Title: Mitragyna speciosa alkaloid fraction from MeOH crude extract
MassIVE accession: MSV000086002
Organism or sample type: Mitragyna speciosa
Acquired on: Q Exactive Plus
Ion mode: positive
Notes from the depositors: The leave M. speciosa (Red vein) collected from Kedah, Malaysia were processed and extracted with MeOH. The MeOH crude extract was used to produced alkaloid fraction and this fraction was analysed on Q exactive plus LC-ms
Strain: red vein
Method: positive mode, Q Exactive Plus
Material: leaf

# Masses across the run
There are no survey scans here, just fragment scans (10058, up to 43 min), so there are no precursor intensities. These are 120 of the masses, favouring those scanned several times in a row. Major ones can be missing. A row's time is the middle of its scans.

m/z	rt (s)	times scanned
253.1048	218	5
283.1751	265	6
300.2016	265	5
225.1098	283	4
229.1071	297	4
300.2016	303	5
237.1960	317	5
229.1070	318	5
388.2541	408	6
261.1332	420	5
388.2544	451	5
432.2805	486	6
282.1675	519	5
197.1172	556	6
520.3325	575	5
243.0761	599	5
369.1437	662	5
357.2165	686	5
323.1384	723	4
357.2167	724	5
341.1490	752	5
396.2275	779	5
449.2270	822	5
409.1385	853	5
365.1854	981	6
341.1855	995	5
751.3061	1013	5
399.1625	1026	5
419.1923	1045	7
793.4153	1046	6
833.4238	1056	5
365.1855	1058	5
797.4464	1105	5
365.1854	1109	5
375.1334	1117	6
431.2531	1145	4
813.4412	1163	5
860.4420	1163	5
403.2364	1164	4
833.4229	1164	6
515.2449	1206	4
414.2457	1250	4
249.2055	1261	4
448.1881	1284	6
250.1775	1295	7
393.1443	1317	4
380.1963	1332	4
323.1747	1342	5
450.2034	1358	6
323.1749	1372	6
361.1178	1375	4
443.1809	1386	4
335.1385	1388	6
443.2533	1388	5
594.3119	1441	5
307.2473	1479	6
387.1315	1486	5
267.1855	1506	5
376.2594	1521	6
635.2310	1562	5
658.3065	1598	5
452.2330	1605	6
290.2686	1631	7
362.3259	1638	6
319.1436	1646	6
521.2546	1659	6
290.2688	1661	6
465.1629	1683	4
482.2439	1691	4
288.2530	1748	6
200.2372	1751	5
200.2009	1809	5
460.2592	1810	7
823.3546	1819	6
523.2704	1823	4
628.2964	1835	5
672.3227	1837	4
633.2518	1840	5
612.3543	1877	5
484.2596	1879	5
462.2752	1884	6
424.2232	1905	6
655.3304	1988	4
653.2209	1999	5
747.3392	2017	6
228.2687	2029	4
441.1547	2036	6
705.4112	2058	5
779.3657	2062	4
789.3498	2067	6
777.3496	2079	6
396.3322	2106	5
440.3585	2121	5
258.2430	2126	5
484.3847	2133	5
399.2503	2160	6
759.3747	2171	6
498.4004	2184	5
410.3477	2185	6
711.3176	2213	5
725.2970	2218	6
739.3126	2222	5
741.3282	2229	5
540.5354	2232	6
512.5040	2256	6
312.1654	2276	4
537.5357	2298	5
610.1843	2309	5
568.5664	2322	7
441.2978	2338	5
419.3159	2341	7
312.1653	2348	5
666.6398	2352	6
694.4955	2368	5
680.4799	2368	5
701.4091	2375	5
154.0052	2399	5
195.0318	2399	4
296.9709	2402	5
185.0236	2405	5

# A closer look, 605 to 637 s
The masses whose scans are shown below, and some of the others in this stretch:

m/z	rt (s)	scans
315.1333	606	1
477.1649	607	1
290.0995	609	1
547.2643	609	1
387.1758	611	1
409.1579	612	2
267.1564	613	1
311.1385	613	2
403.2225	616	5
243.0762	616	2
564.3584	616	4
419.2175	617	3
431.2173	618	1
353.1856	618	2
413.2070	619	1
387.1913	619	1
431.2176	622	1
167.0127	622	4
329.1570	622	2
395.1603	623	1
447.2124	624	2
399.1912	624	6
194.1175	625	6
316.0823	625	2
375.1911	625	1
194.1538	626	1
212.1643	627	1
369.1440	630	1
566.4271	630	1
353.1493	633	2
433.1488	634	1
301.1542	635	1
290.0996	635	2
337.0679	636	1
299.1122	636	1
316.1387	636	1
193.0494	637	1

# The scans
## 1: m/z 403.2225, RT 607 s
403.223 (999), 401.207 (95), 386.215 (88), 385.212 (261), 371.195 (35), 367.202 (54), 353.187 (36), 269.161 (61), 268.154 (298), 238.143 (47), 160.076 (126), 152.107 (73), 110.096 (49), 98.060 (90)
C22H31N2O5+; most likely C22H30N2O5 as [M+H]+. No structure assigned.
Assigned peaks: 98.060: C5H8NO+; 110.096: C7H12N+; 152.107: C9H14NO+; 160.076: C10H10NO+; 238.143: C13H20NO3+; 268.154: C14H22NO4+; 269.161: C14H23NO4+•; 353.187: C21H25N2O3+; 367.202: C22H27N2O3+ loss of 2 H2O; 371.195: C21H27N2O4+ loss of CH4O; 385.212: C22H29N2O4+ loss of H2O; 403.223: C22H31N2O5+ (precursor)

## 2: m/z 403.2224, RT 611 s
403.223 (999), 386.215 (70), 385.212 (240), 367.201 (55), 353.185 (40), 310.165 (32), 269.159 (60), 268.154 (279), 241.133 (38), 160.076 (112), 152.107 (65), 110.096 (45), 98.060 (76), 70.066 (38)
C22H31N2O5+; most likely C22H30N2O5 as [M+H]+. No structure assigned.
Assigned peaks: 70.066: C4H8N+; 98.060: C5H8NO+; 110.096: C7H12N+; 152.107: C9H14NO+; 160.076: C10H10NO+; 241.133: C15H17N2O+; 268.154: C14H22NO4+; 310.165: C16H24NO5+ loss of C6H7N; 353.185: C21H25N2O3+; 367.201: C22H27N2O3+ loss of 2 H2O; 385.212: C22H29N2O4+ loss of H2O; 403.223: C22H31N2O5+ (precursor)

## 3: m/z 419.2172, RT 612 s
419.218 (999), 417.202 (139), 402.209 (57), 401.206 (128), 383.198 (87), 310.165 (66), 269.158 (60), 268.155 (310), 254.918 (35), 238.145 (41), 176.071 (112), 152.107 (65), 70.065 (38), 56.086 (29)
C22H31N2O6+; most likely C22H30N2O6 as [M+H]+. No structure assigned.
Assigned peaks: 70.065: C4H8N+; 152.107: C9H14NO+; 176.071: C10H10NO2+; 238.145: C13H20NO3+; 268.155: C14H22NO4+; 310.165: C16H24NO5+; 383.198: C22H27N2O4+ loss of 2 H2O; 401.206: C22H29N2O5+ loss of H2O; 419.218: C22H31N2O6+ (precursor)

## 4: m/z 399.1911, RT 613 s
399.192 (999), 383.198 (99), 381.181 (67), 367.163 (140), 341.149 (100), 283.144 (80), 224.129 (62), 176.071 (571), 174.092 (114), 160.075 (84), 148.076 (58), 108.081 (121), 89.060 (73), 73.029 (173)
C22H27N2O5+; most likely C22H26N2O5 as [M+H]+. No structure assigned.
Assigned peaks: 73.029: C3H5O2+; 108.081: C7H10N+; 148.076: C9H10NO+; 160.075: C10H10NO+; 174.092: C11H12NO+; 176.071: C10H10NO2+; 224.129: C12H18NO3+; 283.144: C17H19N2O2+; 341.149: C19H21N2O4+ loss of C3H6O; 381.181: C22H25N2O4+ loss of H2O; 399.192: C22H27N2O5+ (precursor)

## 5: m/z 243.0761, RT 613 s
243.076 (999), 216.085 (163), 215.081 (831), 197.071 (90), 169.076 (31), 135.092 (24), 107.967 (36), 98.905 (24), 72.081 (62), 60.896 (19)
C13H11N2O3+; most likely C13H10N2O3 as [M+H]+. No structure assigned.
Assigned peaks: 197.071: C12H9N2O+ loss of CH2O2; 215.081: C12H11N2O2+ loss of CO; 243.076: C13H11N2O3+ (precursor)

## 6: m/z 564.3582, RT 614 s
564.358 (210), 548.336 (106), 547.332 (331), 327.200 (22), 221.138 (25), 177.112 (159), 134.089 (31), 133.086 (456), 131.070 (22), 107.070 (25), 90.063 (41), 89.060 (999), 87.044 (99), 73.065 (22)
[M+NH4]+, C24H50O13, O(CCOCCOCCOCCO)CCOCCOCCOCCOCCOCCOCCOCCO, dodecaethylene glycol [level 2]. Compound class: Organic oxygen compounds > Organooxygen compounds.
Assigned peaks: 73.065: C4H9O+; 87.044: C4H7O2+; 89.060: C4H9O2+ (*CCOCCO); 131.070: C6H11O3+; 133.086: C6H13O3+ (*CCOCCOCCO); 177.112: C8H17O4+ (*CCOCCOCCOCCO); 221.138: C10H21O5+ (*CCOCCOCCOCCOCCO); 547.332: C24H51O13+ loss of NH3; 564.358: C24H54NO13+ (precursor)

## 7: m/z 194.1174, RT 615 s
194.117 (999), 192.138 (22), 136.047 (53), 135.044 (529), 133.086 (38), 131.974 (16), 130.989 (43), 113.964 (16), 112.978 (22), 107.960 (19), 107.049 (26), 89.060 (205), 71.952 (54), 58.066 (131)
Ion formula C11H16NO2+; adduct and structure open.
Structure candidates for C11H16NO2 [M]+, most likely first: (4-carboxyphenyl)methyl-trimethylazanium, C[N+](C)(C)Cc1ccc(C(=O)O)cc1 0.15; other 0.85
Assigned peaks: 58.066: C3H8N+; 107.049: C7H7O+ loss of C4H9NO; 135.044: C8H7O2+ loss of C3H9N; 194.117: C11H16NO2+ (precursor)

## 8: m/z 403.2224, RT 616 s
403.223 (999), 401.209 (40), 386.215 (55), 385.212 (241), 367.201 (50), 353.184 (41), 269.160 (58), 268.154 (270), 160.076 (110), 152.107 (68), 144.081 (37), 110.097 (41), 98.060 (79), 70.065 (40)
C22H31N2O5+; most likely C22H30N2O5 as [M+H]+. No structure assigned.
Assigned peaks: 70.065: C4H8N+; 98.060: C5H8NO+; 110.097: C7H12N+; 144.081: C10H10N+; 152.107: C9H14NO+; 160.076: C10H10NO+; 268.154: C14H22NO4+; 353.184: C21H25N2O3+; 367.201: C22H27N2O3+ loss of 2 H2O; 385.212: C22H29N2O4+ loss of H2O; 403.223: C22H31N2O5+ (precursor)

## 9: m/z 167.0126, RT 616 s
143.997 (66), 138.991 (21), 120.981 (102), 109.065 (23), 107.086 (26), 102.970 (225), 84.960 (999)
Likely inorganic or metal-containing ion.

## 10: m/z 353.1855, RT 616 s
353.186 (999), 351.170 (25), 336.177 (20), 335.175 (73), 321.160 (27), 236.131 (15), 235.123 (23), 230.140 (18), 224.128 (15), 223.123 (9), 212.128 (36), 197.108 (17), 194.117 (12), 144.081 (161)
Ion formula C21H25N2O3+; adduct and structure open.
Assigned peaks: 144.081: C10H10N+; 194.117: C11H16NO2+; 197.108: C13H13N2+; 212.128: C11H18NO3+; 223.123: C15H15N2+; 224.128: C12H18NO3+; 230.140: C14H18N2O+•; 235.123: C16H15N2+; 321.160: C20H21N2O2+ loss of CH4O; 335.175: C21H23N2O2+ loss of H2O; 353.186: C21H25N2O3+ (precursor)

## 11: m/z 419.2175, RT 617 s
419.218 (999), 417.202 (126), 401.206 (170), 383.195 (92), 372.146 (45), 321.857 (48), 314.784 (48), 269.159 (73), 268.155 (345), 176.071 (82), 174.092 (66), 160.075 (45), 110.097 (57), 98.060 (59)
C22H31N2O6+; most likely C22H30N2O6 as [M+H]+. No structure assigned.
Assigned peaks: 98.060: C5H8NO+; 110.097: C7H12N+; 160.075: C10H10NO+; 174.092: C11H12NO+; 176.071: C10H10NO2+; 268.155: C14H22NO4+; 383.195: C22H27N2O4+ loss of 2 H2O; 401.206: C22H29N2O5+ loss of H2O; 419.218: C22H31N2O6+ (precursor)

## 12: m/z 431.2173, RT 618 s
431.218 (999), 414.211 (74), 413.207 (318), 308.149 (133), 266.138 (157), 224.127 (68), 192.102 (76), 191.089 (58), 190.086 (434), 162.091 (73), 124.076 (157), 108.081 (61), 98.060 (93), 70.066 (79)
C23H31N2O6+; most likely C23H30N2O6 as [M+H]+. No structure assigned.
Assigned peaks: 70.066: C4H8N+; 98.060: C5H8NO+; 108.081: C7H10N+; 124.076: C7H10NO+; 162.091: C10H12NO+; 190.086: C11H12NO2+; 192.102: C11H14NO2+; 224.127: C12H18NO3+; 266.138: C14H20NO4+; 308.149: C16H22NO5+; 413.207: C23H29N2O5+ loss of H2O; 431.218: C23H31N2O6+ (precursor)

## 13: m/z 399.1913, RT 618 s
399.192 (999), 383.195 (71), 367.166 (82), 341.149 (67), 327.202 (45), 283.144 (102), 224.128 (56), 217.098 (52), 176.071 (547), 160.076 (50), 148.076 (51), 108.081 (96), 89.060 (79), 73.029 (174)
Tentatively C=CC1CN2CCC3(C(=O)Nc4cc(O)ccc43)C2CC1C(=COC)C(=O)OC or a related isomer (C22H26N2O5, [M+H]+).
Assigned peaks: 73.029: C3H5O2+; 108.081: C7H10N+; 148.076: C9H10NO+; 160.076: C10H10NO+; 176.071: C10H10NO2+; 217.098: C12H13N2O2+; 224.128: C12H18NO3+; 283.144: C17H19N2O2+; 341.149: C19H21N2O4+ loss of C3H6O; 367.166: C21H23N2O4+ loss of CH4O; 399.192: C22H27N2O5+ (precursor)

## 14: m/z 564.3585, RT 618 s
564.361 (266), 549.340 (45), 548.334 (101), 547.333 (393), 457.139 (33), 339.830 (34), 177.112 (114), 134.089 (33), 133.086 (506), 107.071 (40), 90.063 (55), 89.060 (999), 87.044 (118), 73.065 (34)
C24H50O13, [M+NH4]+: dodecaethylene glycol or an isomer (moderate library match). OCCOCCOCCOCCOCCOCCOCCOCCOCCOCCOCCOCCO. (Organic oxygen compounds > Organooxygen compounds).
Assigned peaks: 73.065: C4H9O+; 87.044: C4H7O2+; 89.060: C4H9O2+; 133.086: C6H13O3+; 177.112: C8H17O4+; 547.333: C24H51O13+ loss of NH3; 564.361: C24H54NO13+ (precursor)

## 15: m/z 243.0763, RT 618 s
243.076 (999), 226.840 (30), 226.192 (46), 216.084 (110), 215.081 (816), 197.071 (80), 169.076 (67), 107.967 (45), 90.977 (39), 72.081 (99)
C13H11N2O3+; most likely C13H10N2O3 as [M+H]+. No structure assigned.
Assigned peaks: 169.076: C11H9N2+ loss of C2H2O3; 197.071: C12H9N2O+ loss of CH2O2; 215.081: C12H11N2O2+ loss of CO; 243.076: C13H11N2O3+ (precursor)

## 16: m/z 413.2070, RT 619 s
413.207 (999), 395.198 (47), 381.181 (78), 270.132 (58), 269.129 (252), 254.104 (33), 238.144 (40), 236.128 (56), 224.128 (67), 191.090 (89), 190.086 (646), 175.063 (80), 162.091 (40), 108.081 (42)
Tentatively C=CC1CN2CCC3(O)C(=Nc4cccc(OC)c43)C2CC1C(=COC)C(=O)OC or a related isomer (C23H28N2O5, [M+H]+). Likely class: Corynanthean-type alkaloids.
Assigned peaks: 108.081: C7H10N+; 162.091: C10H12NO+; 175.063: C10H9NO2+•; 190.086: C11H12NO2+; 224.128: C12H18NO3+; 236.128: C13H18NO3+; 238.144: C13H20NO3+; 269.129: C16H17N2O2+; 381.181: C22H25N2O4+ loss of CH4O; 395.198: C23H27N2O4+ loss of H2O; 413.207: C23H29N2O5+ (precursor)

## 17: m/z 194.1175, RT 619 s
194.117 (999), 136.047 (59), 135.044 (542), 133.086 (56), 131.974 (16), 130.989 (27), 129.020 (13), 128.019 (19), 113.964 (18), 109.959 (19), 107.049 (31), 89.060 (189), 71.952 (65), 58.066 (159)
C11H16NO2+; most likely C11H15NO2 as [M+H]+. No structure assigned. This scan alone may not settle the call.
Assigned peaks: 58.066: C3H8N+; 107.049: C7H7O+ loss of C4H9NO; 135.044: C8H7O2+ loss of C3H9N; 194.117: C11H16NO2+ (precursor)

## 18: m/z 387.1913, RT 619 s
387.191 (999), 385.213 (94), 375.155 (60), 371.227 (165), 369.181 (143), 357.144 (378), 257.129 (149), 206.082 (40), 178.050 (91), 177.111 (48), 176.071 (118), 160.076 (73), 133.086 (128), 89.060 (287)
Best ion formula, uncertain: C21H27N2O5+.
Assigned peaks: 160.076: C10H10NO+; 176.071: C10H10NO2+; 178.050: C9H8NO3+; 206.082: C11H12NO3+; 257.129: C15H17N2O2+; 357.144: C19H21N2O5+ loss of C2H6; 369.181: C21H25N2O4+ loss of H2O; 387.191: C21H27N2O5+ (precursor)

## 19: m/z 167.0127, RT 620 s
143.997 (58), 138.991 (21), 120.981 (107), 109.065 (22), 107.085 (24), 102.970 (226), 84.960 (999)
Likely inorganic or metal-containing ion.

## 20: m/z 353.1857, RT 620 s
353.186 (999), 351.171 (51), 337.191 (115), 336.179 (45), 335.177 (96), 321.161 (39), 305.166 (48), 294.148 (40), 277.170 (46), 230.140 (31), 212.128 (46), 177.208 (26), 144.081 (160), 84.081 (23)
C21H25N2O3+; most likely C21H24N2O3 as [M+H]+. No structure assigned.
Assigned peaks: 84.081: C5H10N+; 144.081: C10H10N+; 212.128: C11H18NO3+; 277.170: C19H21N2+ loss of C2H4O3; 294.148: C19H20NO2+ loss of C2H5NO; 305.166: C20H21N2O+ loss of CH4O2; 321.161: C20H21N2O2+ loss of CH4O; 335.177: C21H23N2O2+ loss of H2O; 353.186: C21H25N2O3+ (precursor)

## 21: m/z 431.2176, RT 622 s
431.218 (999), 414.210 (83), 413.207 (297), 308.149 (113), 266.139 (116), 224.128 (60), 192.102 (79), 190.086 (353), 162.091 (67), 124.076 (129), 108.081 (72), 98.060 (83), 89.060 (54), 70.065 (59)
C23H31N2O6+; most likely C23H30N2O6 as [M+H]+. No structure assigned.
Assigned peaks: 70.065: C4H8N+; 98.060: C5H8NO+; 108.081: C7H10N+; 124.076: C7H10NO+; 162.091: C10H12NO+; 190.086: C11H12NO2+; 192.102: C11H14NO2+; 224.128: C12H18NO3+; 266.139: C14H20NO4+; 308.149: C16H22NO5+; 413.207: C23H29N2O5+ loss of H2O; 431.218: C23H31N2O6+ (precursor)

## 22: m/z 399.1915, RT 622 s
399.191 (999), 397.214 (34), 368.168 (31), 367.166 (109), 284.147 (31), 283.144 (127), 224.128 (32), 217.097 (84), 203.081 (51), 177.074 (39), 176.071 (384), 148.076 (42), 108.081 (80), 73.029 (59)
Ion formula C22H27N2O5+; adduct and structure open.
Assigned peaks: 73.029: C3H5O2+; 108.081: C7H10N+; 148.076: C9H10NO+; 176.071: C10H10NO2+; 203.081: C11H11N2O2+; 217.097: C12H13N2O2+; 224.128: C12H18NO3+; 283.144: C17H19N2O2+; 367.166: C21H23N2O4+ loss of CH4O; 399.191: C22H27N2O5+ (precursor)

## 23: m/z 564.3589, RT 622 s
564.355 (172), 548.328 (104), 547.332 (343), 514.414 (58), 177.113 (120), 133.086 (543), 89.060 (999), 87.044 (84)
Level 3: C24H50O13 | [M+NH4]+ | dodecaethylene glycol or isomer | OCCOCCOCCOCCOCCOCCOCCOCCOCCOCCOCCOCCO. Class: Organic oxygen compounds / Organooxygen compounds.
Assigned peaks: 87.044: C4H7O2+; 89.060: C4H9O2+; 133.086: C6H13O3+; 177.113: C8H17O4+; 547.332: C24H51O13+ loss of NH3; 564.355: C24H54NO13+ (precursor)

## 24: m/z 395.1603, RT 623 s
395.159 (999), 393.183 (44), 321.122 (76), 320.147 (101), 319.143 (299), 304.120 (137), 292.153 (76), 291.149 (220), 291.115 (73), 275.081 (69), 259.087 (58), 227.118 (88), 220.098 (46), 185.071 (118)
Best ion formula, uncertain: C22H23N2O5+.
Assigned peaks: 185.071: C11H9N2O+; 220.098: C15H12N2+•; 227.118: C14H15N2O+; 259.087: C17H11N2O+; 275.081: C17H11N2O2+; 291.149: C19H19N2O+; 304.120: C19H16N2O2+•; 319.143: C20H19N2O2+ loss of C2H4O3; 321.122: C19H17N2O3+ loss of C3H6O2; 395.159: C22H23N2O5+ (precursor)

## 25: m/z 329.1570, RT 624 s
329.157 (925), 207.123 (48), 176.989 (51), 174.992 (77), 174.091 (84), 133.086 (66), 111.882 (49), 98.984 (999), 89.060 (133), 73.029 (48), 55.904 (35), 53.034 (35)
Candidate ion formulas, none certain: C14H26NaO7+ 0.21. Small ions: 89.060 C4H9O2+.

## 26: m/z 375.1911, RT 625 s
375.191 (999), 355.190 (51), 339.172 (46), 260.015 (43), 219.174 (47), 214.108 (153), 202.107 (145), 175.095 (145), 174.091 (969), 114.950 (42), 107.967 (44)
Best ion formula, uncertain: C20H27N2O5+.
Structure candidates, most likely first: CC(=O)C1=C(O)C(=O)N(CCCCCC(=O)O)C1c1ccc(N(C)C)cc1 as [M+H]+ 0.15; COC(=O)c1ccc(OCC2NCCc3cc(OC)c(OC)cc32)cc1 as [M+NH4]+ 0.08; other 0.77
Assigned peaks: 174.091: C11H12NO+; 202.107: C9H16NO4+; 214.108: C10H16NO4+; 219.174: C15H23O+; 339.172: C20H23N2O3+ loss of 2 H2O; 375.191: C20H27N2O5+ (precursor)

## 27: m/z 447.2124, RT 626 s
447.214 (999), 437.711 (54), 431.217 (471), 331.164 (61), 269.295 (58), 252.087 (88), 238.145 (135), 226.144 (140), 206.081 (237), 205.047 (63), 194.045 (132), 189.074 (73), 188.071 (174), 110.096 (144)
Candidate ion formulas, none certain: C23H31N2O7+ 0.47. Small ions: 110.096 C7H12N+.

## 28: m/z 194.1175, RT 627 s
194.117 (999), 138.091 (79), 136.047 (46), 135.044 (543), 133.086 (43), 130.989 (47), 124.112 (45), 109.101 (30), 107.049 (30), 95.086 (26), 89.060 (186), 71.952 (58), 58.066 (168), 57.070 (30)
Ion formula C11H16NO2+; adduct and structure open.
Structure candidates for C11H16NO2 [M]+, most likely first: (4-carboxyphenyl)methyl-trimethylazanium, C[N+](C)(C)Cc1ccc(C(=O)O)cc1 0.15; other 0.85
Assigned peaks: 57.070: C4H9+; 58.066: C3H8N+; 95.086: C7H11+ loss of C4H5NO2; 107.049: C7H7O+ loss of C4H9NO; 109.101: C8H13+ loss of C3H3NO2; 124.112: C8H14N+ loss of C3H2O2; 135.044: C8H7O2+ loss of C3H9N; 138.091: C8H12NO+ loss of C3H4O; 194.117: C11H16NO2+ (precursor)

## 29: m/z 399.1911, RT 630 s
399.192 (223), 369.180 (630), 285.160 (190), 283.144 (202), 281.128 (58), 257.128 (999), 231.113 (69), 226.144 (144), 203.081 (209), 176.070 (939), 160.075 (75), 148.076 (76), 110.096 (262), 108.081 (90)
C22H27N2O5+; most likely C22H26N2O5 as [M+H]+. No structure assigned.
Assigned peaks: 108.081: C7H10N+; 110.096: C7H12N+; 148.076: C9H10NO+; 160.075: C10H10NO+; 176.070: C10H10NO2+; 203.081: C11H11N2O2+; 226.144: C12H20NO3+; 231.113: C13H15N2O2+; 257.128: C15H17N2O2+; 281.128: C17H17N2O2+; 283.144: C17H19N2O2+; 285.160: C17H21N2O2+; 369.180: C21H25N2O4+ loss of CH2O; 399.192: C22H27N2O5+ (precursor)

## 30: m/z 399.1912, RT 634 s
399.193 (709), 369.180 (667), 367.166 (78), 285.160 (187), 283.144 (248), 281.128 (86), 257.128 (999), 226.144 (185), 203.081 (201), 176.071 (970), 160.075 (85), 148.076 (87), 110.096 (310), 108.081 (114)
C22H27N2O5+; most likely C22H26N2O5 as [M+H]+. No structure assigned.
Assigned peaks: 108.081: C7H10N+; 110.096: C7H12N+; 148.076: C9H10NO+; 160.075: C10H10NO+; 176.071: C10H10NO2+; 203.081: C11H11N2O2+; 226.144: C12H20NO3+; 257.128: C15H17N2O2+; 281.128: C17H17N2O2+; 283.144: C17H19N2O2+; 285.160: C17H21N2O2+; 367.166: C21H23N2O4+ loss of CH4O; 369.180: C21H25N2O4+ loss of CH2O; 399.193: C22H27N2O5+ (precursor)

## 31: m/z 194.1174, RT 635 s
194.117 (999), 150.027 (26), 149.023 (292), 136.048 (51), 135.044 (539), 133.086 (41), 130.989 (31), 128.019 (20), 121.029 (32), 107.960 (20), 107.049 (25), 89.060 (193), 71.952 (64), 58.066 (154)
C11H16NO2+; most likely C11H15NO2 as [M+H]+. No structure assigned.
Structure candidates for C11H15NO2 [M+H]+, most likely first: CNC(C)Cc1cccc(C(=O)O)c1 (in silico) 0.05; 4-[2-(methylamino)propyl]benzoic acid, CNC(C)Cc1ccc(C(=O)O)cc1 0.05; Butyl 4-aminobenzoate, CCCCOC(=O)c1ccc(N)cc1 0.04; other 0.86
Assigned peaks: 58.066: C3H8N+; 107.049: C7H7O+ loss of C4H9NO; 121.029: C7H5O2+ loss of C4H11N; 135.044: C8H7O2+ loss of C3H9N; 194.117: C11H16NO2+ (precursor)

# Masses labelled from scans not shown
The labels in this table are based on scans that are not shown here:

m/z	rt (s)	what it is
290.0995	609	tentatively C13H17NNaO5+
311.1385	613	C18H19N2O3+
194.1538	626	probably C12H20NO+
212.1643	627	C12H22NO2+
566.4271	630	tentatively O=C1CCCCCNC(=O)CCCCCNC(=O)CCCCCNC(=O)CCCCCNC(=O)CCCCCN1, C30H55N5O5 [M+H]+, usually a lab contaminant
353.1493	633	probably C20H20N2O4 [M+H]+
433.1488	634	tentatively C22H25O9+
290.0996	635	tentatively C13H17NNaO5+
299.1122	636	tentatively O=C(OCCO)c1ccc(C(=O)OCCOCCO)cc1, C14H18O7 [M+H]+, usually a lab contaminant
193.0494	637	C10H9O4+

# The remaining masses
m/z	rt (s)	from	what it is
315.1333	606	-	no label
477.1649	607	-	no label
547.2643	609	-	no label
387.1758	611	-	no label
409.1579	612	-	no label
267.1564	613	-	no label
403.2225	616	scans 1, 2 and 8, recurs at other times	probably C22H30N2O5 [M+H]+ (perhaps background, or a peak's tail)
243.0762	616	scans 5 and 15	probably C13H10N2O3 [M+H]+
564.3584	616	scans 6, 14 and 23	putatively dodecaethylene glycol, C24H50O13 [M+NH4]+, usually a lab contaminant
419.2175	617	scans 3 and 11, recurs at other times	probably C22H30N2O6 [M+H]+ (perhaps background, or a peak's tail)
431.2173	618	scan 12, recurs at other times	probably C23H30N2O6 [M+H]+ (perhaps background, or a peak's tail)
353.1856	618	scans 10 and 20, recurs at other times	probably C21H24N2O3 [M+H]+ (perhaps background, or a peak's tail)
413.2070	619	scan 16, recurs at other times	tentatively C=CC1CN2CCC3(O)C(=Nc4cccc(OC)c43)C2CC1C(=COC)C(=O)OC or an isomer, C23H28N2O5 [M+H]+ (perhaps background, or a peak's tail)
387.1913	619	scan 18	tentatively C21H27N2O5+
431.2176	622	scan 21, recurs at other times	probably C23H30N2O6 [M+H]+ (perhaps background, or a peak's tail)
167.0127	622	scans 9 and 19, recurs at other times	probably an inorganic or metal-containing ion (perhaps background, or a peak's tail)
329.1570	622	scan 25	no label
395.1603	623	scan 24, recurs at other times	tentatively C22H23N2O5+ (perhaps background, or a peak's tail)
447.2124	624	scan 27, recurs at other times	no label (perhaps background, or a peak's tail)
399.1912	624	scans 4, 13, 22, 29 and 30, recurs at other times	tentatively C=CC1CN2CCC3(C(=O)Nc4cc(O)ccc43)C2CC1C(=COC)C(=O)OC or an isomer, C22H26N2O5 [M+H]+ (perhaps background, or a peak's tail)
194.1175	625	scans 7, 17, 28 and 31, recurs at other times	probably C11H15NO2 [M+H]+ (perhaps background, or a peak's tail)
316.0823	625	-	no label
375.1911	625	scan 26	tentatively C20H27N2O5+
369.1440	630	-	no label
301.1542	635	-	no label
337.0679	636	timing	probably [M+K]+ of the molecule that gives 299.1122 (tentatively O=C(OCCO)c1ccc(C(=O)OCCOCCO)cc1), usually a lab contaminant
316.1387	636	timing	probably [M+NH4]+ of the molecule that gives 299.1122 (tentatively O=C(OCCO)c1ccc(C(=O)OCCOCCO)cc1), usually a lab contaminant

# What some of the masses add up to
- At 636 s, 3 masses probably come from one molecule, tentatively O=C(OCCO)c1ccc(C(=O)OCCOCCO)cc1 (C14H18O7), usually a lab contaminant: 299.1122 [M+H]+, 316.1387 [M+NH4]+ and 337.0679 [M+K]+.